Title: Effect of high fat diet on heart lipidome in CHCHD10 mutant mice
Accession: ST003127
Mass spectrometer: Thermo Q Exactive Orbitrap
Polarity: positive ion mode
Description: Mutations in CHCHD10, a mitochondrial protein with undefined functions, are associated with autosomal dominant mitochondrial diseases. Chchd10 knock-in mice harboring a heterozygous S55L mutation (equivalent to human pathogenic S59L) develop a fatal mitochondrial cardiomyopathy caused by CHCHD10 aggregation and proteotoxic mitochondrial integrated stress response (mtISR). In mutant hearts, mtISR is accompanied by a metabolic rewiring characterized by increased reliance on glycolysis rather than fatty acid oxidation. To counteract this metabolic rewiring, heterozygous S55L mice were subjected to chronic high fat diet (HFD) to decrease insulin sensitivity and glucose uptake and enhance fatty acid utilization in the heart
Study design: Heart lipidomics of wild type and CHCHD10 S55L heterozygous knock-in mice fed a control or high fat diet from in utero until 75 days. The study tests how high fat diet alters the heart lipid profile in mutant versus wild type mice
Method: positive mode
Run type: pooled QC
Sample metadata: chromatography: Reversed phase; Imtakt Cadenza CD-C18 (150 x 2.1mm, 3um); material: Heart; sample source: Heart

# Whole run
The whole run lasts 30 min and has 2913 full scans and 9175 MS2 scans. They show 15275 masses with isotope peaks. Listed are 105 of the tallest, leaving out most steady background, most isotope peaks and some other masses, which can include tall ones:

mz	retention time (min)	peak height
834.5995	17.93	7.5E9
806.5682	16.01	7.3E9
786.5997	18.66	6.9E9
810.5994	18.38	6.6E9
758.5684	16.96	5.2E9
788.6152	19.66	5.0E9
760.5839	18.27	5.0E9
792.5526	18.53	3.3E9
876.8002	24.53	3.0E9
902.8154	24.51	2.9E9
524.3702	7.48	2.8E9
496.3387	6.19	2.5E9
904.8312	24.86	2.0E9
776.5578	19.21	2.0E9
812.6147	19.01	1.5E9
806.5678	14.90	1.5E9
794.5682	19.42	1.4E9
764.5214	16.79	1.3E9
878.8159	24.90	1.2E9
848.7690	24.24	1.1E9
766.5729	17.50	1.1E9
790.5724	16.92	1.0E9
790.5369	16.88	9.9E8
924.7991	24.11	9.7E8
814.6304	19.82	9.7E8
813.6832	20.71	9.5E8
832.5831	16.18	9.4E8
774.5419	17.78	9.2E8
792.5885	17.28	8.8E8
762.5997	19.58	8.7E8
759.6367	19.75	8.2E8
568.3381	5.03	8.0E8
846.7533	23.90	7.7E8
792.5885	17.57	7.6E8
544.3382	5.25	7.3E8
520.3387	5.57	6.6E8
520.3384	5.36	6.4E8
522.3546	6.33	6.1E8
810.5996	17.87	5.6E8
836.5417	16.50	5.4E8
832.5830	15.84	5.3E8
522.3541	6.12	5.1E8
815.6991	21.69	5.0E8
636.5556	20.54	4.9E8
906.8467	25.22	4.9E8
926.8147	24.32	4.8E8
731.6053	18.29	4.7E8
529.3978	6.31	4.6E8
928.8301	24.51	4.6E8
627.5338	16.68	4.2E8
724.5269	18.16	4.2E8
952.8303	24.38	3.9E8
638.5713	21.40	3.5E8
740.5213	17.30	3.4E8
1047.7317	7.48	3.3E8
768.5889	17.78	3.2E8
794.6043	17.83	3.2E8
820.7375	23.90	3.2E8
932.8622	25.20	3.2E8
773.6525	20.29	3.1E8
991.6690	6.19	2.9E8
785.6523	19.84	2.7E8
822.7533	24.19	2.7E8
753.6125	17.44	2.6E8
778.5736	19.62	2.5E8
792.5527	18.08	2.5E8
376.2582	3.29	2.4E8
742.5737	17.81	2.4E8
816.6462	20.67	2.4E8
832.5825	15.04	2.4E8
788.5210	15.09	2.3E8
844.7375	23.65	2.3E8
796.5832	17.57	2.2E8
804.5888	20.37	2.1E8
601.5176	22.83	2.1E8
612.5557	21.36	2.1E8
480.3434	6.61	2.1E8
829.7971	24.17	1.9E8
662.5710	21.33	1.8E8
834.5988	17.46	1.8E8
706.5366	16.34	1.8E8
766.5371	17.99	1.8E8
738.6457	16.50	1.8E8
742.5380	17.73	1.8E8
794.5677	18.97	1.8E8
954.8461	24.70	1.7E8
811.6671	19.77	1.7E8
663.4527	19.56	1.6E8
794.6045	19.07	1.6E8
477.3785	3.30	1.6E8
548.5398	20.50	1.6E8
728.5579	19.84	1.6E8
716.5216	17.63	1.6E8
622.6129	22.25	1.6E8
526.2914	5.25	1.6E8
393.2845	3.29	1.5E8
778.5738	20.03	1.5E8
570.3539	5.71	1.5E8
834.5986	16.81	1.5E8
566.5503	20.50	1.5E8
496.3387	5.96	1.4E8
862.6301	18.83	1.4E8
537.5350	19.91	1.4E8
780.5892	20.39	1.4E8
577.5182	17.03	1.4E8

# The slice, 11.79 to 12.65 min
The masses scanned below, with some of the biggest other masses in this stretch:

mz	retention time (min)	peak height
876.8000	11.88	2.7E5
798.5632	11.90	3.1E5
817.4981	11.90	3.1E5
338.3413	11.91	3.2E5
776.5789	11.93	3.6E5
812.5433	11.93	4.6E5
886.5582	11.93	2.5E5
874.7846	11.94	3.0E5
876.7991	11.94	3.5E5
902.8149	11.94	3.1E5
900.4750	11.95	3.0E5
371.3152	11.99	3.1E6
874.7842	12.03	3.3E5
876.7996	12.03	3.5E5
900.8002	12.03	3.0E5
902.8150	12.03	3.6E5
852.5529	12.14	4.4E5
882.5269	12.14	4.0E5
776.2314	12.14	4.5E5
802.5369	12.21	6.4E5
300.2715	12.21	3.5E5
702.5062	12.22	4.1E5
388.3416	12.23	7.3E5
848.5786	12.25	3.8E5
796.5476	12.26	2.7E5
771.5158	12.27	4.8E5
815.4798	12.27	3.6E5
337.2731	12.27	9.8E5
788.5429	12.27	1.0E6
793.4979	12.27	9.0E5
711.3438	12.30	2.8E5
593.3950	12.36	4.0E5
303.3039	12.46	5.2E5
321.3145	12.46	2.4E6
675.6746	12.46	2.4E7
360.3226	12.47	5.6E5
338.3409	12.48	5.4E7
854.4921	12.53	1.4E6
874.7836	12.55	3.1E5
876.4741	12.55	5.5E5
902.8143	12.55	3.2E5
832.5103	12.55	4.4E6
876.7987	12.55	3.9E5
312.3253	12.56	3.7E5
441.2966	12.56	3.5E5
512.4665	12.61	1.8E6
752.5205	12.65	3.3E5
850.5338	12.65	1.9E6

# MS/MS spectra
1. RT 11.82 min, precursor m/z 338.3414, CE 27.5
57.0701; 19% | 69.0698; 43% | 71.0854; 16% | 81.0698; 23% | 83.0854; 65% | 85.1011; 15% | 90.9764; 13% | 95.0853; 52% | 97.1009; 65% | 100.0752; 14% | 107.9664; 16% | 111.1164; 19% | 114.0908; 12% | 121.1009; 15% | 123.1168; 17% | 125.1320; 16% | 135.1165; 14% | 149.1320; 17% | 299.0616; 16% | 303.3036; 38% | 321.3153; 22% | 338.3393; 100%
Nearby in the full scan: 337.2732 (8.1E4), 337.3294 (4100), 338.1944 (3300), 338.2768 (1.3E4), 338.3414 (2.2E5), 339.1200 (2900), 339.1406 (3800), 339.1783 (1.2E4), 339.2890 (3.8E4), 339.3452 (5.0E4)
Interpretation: Tentative: FA 22:1 amide (C22H43NO, [M+H]+). The chain is known only by its carbons and double bonds.
Assigned peaks: 338.3393 precursor | 321.3153 C22H41O+ (NH3 lost) | 303.3036 C22H39+ (H2O + NH3 lost) | 149.1320 C11H17+ | 135.1165 C10H15+ | 125.1320 C9H17+ | 123.1168 C9H15+ | 121.1009 C9H13+ | 114.0908 C6H12NO+ | 111.1164 C8H15+ | 100.0752 C5H10NO+ | 97.1009 C7H13+ | 95.0853 C7H11+ | 85.1011 C6H13+ | 83.0854 C6H11+ | 81.0698 C6H9+ | 71.0854 C5H11+ | 69.0698 C5H9+ | 57.0701 C4H9+

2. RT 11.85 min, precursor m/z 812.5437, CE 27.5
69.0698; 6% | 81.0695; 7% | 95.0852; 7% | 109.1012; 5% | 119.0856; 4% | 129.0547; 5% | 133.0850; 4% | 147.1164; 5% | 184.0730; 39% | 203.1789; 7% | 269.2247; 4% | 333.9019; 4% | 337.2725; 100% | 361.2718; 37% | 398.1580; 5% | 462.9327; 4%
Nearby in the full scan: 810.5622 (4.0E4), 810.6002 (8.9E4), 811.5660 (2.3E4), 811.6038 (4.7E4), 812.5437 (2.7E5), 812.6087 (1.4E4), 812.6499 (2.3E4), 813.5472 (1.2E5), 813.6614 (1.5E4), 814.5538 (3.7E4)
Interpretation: Likely formula C44H78NO10P ([M+H]+, ion C44H79NO10P+). (p = 0.93). Likely class: Glycerophospholipids.
Assigned peaks: 337.2725 C21H37O3+ | 203.1789 C15H23+ | 147.1164 C11H15+ | 129.0547 C6H9O3+ | 119.0856 C9H11+ | 109.1012 C8H13+ | 95.0852 C7H11+ | 81.0695 C6H9+ | 69.0698 C5H9+

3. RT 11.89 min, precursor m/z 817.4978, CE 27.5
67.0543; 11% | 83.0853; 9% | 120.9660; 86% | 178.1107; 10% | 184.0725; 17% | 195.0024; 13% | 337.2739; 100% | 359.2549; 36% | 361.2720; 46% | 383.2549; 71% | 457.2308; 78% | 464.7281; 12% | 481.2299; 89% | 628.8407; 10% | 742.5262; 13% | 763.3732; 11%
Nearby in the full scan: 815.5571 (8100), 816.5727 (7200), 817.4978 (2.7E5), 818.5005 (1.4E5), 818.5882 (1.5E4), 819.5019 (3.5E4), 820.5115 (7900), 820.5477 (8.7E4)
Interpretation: Ion formula probably C44H75NaO10P+.
Assigned peaks: 457.2308 C21H39NaO7P+ | 359.2549 C21H36NaO3+ | 337.2739 C21H37O3+ | 195.0024 C3H9NaO6P+ | 83.0853 C6H11+ | 67.0543 C5H7+

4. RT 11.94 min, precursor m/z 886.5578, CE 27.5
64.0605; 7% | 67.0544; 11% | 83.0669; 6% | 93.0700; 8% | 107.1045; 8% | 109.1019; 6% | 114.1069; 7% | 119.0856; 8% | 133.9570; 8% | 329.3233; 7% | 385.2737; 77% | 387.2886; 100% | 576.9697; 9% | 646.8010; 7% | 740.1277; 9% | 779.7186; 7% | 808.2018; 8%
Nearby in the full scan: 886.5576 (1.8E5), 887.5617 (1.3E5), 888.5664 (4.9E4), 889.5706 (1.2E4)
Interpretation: Ion formula probably C50H81NO10P+.
Assigned peaks: 387.2886 C25H39O3+ | 385.2737 C25H37O3+ | 119.0856 C9H11+ | 109.1019 C8H13+ | 93.0700 C7H9+ | 67.0544 C5H7+

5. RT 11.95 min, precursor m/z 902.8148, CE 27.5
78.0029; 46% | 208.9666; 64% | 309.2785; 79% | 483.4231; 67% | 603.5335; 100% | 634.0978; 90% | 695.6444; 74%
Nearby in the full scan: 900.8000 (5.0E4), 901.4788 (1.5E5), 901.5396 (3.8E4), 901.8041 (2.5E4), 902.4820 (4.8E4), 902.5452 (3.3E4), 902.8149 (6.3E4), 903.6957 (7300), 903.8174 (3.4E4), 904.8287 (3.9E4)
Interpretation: Ion formula C57H108NO6+; adduct and structure open. The spectrum may be mixed.

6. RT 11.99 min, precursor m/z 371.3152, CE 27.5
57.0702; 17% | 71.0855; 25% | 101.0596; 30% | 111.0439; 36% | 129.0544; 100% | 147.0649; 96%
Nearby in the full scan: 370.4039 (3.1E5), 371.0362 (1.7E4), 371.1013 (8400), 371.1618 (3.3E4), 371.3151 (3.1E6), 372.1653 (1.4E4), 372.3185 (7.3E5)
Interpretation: Neutral formula C22H42O4 ([M+H]+); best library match Di(2-ethylhexyl) adipate, SMILES CCCCC(CC)COC(=O)CCCCC(=O)OCC(CC)CCCC.
Assigned peaks: 147.0649 C6H11O4+ | 129.0544 C6H9O3+ | 111.0439 C6H7O2+ | 101.0596 C5H9O2+ | 71.0855 C5H11+ | 57.0702 C4H9+

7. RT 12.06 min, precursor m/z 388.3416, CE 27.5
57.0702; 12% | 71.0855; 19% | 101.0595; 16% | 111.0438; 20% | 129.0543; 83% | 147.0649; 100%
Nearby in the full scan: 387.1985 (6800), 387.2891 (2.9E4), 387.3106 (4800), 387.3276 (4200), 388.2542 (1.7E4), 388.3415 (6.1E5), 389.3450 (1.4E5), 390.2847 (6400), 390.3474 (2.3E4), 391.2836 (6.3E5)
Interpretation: Ion formula C22H46NO4+; adduct and structure open. (p = 1.00). Likely class: Fatty Acyls.
Assigned peaks: 147.0649 C6H11O4+ | 129.0543 C6H9O3+ | 111.0438 C6H7O2+ | 101.0595 C5H9O2+ | 71.0855 C5H11+ | 57.0702 C4H9+

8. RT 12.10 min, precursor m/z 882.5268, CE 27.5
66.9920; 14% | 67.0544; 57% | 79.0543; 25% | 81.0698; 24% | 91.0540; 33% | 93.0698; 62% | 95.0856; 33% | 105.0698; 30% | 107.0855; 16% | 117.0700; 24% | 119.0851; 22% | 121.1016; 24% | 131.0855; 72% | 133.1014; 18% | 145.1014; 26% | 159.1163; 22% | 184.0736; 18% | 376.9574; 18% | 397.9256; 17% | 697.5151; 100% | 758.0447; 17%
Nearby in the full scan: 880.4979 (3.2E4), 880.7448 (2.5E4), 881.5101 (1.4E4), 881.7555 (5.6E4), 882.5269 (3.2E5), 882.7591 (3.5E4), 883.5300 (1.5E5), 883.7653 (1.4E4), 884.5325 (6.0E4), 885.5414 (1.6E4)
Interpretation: [M+H]+ of PS 44:11, C50H76NO10P (rule-based lipid annotation).
Assigned peaks: 159.1163 C12H15+ | 145.1014 C11H13+ | 133.1014 C10H13+ | 131.0855 C10H11+ | 121.1016 C9H13+ | 119.0851 C9H11+ | 117.0700 C9H9+ | 107.0855 C8H11+ | 105.0698 C8H9+ | 95.0856 C7H11+ | 93.0698 C7H9+ | 91.0540 C7H7+ | 81.0698 C6H9+ | 79.0543 C6H7+ | 67.0544 C5H7+

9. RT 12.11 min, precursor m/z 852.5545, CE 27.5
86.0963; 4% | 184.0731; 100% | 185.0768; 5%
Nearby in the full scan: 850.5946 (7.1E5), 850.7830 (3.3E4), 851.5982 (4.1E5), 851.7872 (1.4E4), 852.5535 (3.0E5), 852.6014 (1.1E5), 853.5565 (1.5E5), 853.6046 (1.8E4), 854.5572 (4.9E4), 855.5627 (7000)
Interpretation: Lipid: PC 42:11 (C50H78NO8P, [M+H]+).
Assigned peaks: 86.0963 C5H12N+

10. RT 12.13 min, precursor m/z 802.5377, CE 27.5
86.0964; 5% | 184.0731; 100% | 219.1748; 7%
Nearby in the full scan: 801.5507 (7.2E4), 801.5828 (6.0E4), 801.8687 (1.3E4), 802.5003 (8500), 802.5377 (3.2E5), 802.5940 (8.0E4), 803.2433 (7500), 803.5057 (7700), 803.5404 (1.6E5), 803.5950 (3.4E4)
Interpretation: Likely formula C46H76NO8P ([M+H]+, ion C46H77NO8P+). (p = 0.99). Likely class: Glycerophospholipids.
Assigned peaks: 219.1748 C15H23O+ | 86.0964 C5H12N+

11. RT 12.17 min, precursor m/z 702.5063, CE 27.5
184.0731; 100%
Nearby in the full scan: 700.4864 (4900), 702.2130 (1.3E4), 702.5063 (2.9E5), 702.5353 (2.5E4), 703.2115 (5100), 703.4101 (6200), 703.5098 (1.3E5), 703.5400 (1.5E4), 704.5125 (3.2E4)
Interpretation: phosphatidylcholine; PC 30:2; C38H72NO8P; [M+H]+. Sum composition; the individual chains are not resolved.

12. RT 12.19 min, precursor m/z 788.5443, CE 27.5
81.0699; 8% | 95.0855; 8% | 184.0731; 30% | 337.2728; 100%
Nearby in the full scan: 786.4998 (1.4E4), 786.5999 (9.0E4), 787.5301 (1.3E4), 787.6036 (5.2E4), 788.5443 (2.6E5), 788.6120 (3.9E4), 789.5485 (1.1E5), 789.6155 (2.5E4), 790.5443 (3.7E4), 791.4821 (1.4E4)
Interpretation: [M+H]+ of PS 36:2, C42H78NO10P. (p = 0.94).
Assigned peaks: 337.2728 C21H37O3+ | 95.0855 C7H11+ | 81.0699 C6H9+

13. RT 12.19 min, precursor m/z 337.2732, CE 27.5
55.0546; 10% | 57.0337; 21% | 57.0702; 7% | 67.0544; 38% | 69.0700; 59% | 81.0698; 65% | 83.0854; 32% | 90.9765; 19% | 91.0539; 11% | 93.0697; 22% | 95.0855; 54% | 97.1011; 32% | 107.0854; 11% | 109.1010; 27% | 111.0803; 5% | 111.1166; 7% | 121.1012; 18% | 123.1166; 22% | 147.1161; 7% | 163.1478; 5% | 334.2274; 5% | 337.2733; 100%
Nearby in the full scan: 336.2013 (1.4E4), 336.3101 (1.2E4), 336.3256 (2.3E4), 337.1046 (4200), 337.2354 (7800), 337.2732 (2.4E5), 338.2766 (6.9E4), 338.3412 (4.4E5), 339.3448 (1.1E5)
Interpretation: Ion formula C21H37O3+; adduct and structure open. (p = 1.00).
Assigned peaks: 337.2733 precursor | 163.1478 C12H19+ | 147.1161 C11H15+ | 123.1166 C9H15+ | 121.1012 C9H13+ | 111.1166 C8H15+ | 111.0803 C7H11O+ | 109.1010 C8H13+ | 107.0854 C8H11+ | 97.1011 C7H13+ | 95.0855 C7H11+ | 93.0697 C7H9+ | 91.0539 C7H7+ | 83.0854 C6H11+ | 81.0698 C6H9+ | 69.0700 C5H9+ | 67.0544 C5H7+ | 57.0702 C4H9+ | 57.0337 C3H5O+ | 55.0546 C4H7+

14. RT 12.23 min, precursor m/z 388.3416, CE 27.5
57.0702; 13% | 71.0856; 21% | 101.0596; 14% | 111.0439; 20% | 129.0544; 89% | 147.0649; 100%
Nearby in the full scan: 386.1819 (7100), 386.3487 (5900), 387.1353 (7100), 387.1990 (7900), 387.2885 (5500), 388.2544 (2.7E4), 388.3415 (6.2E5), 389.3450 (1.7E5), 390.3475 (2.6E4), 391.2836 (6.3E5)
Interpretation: Ion formula C22H46NO4+; adduct and structure open. (p = 1.00). Likely class: Fatty Acyls.
Assigned peaks: 147.0649 C6H11O4+ | 129.0544 C6H9O3+ | 111.0439 C6H7O2+ | 101.0596 C5H9O2+ | 71.0856 C5H11+ | 57.0702 C4H9+

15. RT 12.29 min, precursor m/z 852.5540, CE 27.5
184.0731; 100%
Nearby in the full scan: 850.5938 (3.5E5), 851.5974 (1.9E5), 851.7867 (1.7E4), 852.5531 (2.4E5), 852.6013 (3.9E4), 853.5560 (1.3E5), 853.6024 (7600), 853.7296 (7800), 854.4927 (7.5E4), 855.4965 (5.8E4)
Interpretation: [M+H]+ of PC 42:11, C50H78NO8P (rule-based lipid annotation).

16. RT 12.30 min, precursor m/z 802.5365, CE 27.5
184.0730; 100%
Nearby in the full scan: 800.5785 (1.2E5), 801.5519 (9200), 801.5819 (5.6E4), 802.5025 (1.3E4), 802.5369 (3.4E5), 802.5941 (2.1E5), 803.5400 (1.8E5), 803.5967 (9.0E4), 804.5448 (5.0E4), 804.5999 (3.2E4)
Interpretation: Likely the lipid PC 38:7;O (C46H78NO9P, [M+H-H2O]+). (p = 0.86)

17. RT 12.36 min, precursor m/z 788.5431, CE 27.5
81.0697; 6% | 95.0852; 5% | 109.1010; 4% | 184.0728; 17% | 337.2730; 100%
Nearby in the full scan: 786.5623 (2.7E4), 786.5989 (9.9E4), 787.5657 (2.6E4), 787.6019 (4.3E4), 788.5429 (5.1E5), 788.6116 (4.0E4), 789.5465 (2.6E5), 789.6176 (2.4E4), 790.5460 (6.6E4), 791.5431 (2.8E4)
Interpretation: Ion formula C42H79NO10P+; adduct and structure open. (p = 0.96). Likely class: Glycerophospholipids.
Assigned peaks: 337.2730 C21H37O3+ | 109.1010 C8H13+ | 95.0852 C7H11+ | 81.0697 C6H9+

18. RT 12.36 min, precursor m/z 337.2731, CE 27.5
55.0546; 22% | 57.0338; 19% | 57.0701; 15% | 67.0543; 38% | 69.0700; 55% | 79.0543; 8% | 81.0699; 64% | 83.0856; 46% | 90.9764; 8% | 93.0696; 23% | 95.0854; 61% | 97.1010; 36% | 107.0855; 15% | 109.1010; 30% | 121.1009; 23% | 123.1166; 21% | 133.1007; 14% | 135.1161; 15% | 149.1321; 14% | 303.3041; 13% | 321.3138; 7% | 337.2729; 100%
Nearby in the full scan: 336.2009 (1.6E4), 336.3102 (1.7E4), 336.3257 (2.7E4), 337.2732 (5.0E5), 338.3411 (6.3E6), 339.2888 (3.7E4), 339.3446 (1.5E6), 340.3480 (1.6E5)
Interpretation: Ion formula C21H37O3+; adduct and structure open. (p = 1.00).
Assigned peaks: 337.2729 precursor | 149.1321 C11H17+ | 135.1161 C10H15+ | 133.1007 C10H13+ | 123.1166 C9H15+ | 121.1009 C9H13+ | 109.1010 C8H13+ | 107.0855 C8H11+ | 97.1010 C7H13+ | 95.0854 C7H11+ | 93.0696 C7H9+ | 83.0856 C6H11+ | 81.0699 C6H9+ | 79.0543 C6H7+ | 69.0700 C5H9+ | 67.0543 C5H7+ | 57.0701 C4H9+ | 57.0338 C3H5O+ | 55.0546 C4H7+

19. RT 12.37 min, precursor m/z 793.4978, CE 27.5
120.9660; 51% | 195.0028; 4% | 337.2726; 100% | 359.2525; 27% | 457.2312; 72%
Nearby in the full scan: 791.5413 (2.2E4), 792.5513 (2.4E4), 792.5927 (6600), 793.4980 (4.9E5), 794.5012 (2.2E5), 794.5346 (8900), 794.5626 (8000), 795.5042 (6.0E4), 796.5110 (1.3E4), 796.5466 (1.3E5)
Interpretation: Likely formula C42H75O10P ([M+Na]+, ion C42H75NaO10P+). (p = 0.74). Likely class: Glycerophospholipids.
Assigned peaks: 457.2312 C21H39NaO7P+ | 337.2726 C21H37O3+ | 195.0028 C3H9NaO6P+

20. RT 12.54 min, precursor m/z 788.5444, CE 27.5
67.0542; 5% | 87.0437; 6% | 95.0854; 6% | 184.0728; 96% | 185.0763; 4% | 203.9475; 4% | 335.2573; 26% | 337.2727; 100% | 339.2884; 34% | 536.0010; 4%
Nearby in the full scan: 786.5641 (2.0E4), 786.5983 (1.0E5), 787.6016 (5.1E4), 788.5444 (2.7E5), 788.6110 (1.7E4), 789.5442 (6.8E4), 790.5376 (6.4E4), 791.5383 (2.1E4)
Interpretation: Ion formula C42H79NO10P+; adduct and structure open. (p = 0.98). Likely class: Glycerophospholipids.
Assigned peaks: 339.2884 C21H39O3+ | 337.2727 C21H37O3+ | 335.2573 C21H35O3+ | 95.0854 C7H11+ | 87.0437 C4H7O2+ | 67.0542 C5H7+

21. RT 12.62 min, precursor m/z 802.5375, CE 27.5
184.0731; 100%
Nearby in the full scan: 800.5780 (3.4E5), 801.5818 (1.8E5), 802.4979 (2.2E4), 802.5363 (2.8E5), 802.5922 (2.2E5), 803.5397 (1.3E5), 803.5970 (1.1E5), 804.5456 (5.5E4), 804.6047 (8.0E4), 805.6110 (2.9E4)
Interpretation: Ion formula C46H77NO8P+; adduct and structure open. (p = 0.93) Likely class: Glycerophospholipids.

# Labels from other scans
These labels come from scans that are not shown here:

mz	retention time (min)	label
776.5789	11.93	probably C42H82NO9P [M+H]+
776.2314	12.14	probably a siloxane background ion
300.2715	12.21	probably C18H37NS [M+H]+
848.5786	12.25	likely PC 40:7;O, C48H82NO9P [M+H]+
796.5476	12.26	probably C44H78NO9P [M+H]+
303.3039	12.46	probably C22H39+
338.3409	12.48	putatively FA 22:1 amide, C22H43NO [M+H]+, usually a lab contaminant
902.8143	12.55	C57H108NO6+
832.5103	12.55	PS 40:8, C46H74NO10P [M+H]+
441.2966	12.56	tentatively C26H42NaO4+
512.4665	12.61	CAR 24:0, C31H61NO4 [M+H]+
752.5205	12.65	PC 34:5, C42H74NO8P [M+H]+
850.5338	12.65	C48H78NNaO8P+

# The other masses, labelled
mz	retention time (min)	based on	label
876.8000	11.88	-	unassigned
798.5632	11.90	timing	probably [M+Na]+ of the molecule that gives 776.5789 (C42H82NO9P)
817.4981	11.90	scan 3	tentatively C44H75NaO10P+
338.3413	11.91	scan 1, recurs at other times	tentatively FA 22:1 amide or an isomer, C22H43NO [M+H]+, usually a lab contaminant (perhaps background, or a peak's tail)
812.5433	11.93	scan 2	probably C44H78NO10P [M+H]+
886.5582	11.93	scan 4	tentatively C50H81NO10P+
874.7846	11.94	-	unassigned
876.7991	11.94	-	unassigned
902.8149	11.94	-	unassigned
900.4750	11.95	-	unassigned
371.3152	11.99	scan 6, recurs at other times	putatively Di(2-ethylhexyl) adipate, C22H42O4 [M+H]+, usually a lab contaminant (perhaps background, or a peak's tail)
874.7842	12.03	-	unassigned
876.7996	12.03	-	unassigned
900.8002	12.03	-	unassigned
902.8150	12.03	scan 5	probably C57H108NO6+ (the spectrum may be mixed)
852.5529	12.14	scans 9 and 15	PC 42:11, C50H78NO8P [M+H]+
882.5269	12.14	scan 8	PS 44:11, C50H76NO10P [M+H]+
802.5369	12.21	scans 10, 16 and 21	likely PC 38:7;O, C46H78NO9P [M+H-H2O]+
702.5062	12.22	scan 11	PC 30:2, C38H72NO8P [M+H]+
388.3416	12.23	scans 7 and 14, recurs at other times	C22H46NO4+ (perhaps background, or a peak's tail)
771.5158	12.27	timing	probably [M+H]+ of the molecule that gives 793.4979 (C42H75O10P)
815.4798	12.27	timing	probably [M+2Na-H]+ of the molecule that gives 793.4979 (C42H75O10P)
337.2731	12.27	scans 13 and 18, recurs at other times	C21H37O3+ (perhaps background, or a peak's tail)
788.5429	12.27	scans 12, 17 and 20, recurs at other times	PS 36:2, C42H78NO10P [M+H]+ (perhaps background, or a peak's tail)
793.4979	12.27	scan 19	probably C42H75O10P [M+Na]+
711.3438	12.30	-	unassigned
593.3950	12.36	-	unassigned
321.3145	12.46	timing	probably [M+H-NH3]+ of the molecule that gives 338.3409 (putatively FA 22:1 amide), usually a lab contaminant
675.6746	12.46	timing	probably [2M+H]+ of the molecule that gives 338.3409 (putatively FA 22:1 amide), usually a lab contaminant
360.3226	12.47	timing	probably [M+Na]+ of the molecule that gives 338.3409 (putatively FA 22:1 amide), usually a lab contaminant
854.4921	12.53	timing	probably [M+Na]+ of the molecule that gives 832.5103 (PS 40:8)
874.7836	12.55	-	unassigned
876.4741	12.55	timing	probably [M+2Na-H]+ of the molecule that gives 832.5103 (PS 40:8)
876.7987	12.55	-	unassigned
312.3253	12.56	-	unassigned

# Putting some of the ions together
- At 11.93 min, 2 masses probably come from one molecule, C42H82NO9P: 776.5789 [M+H]+ and 798.5632 [M+Na]+.
- At 12.27 min, 3 masses probably come from one molecule, C42H75O10P: 793.4979 [M+Na]+, 771.5158 [M+H]+ and 815.4798 [M+2Na-H]+.
- At 12.48 min, 4 masses probably come from one molecule, putatively FA 22:1 amide (C22H43NO), usually a lab contaminant: 338.3409 [M+H]+, 360.3226 [M+Na]+, 675.6746 [2M+H]+ and 321.3145 [M+H-NH3]+.
- At 12.55 min, 3 masses probably come from one molecule, PS 40:8 (C46H74NO10P): 832.5103 [M+H]+, 854.4921 [M+Na]+ and 876.4741 [M+2Na-H]+.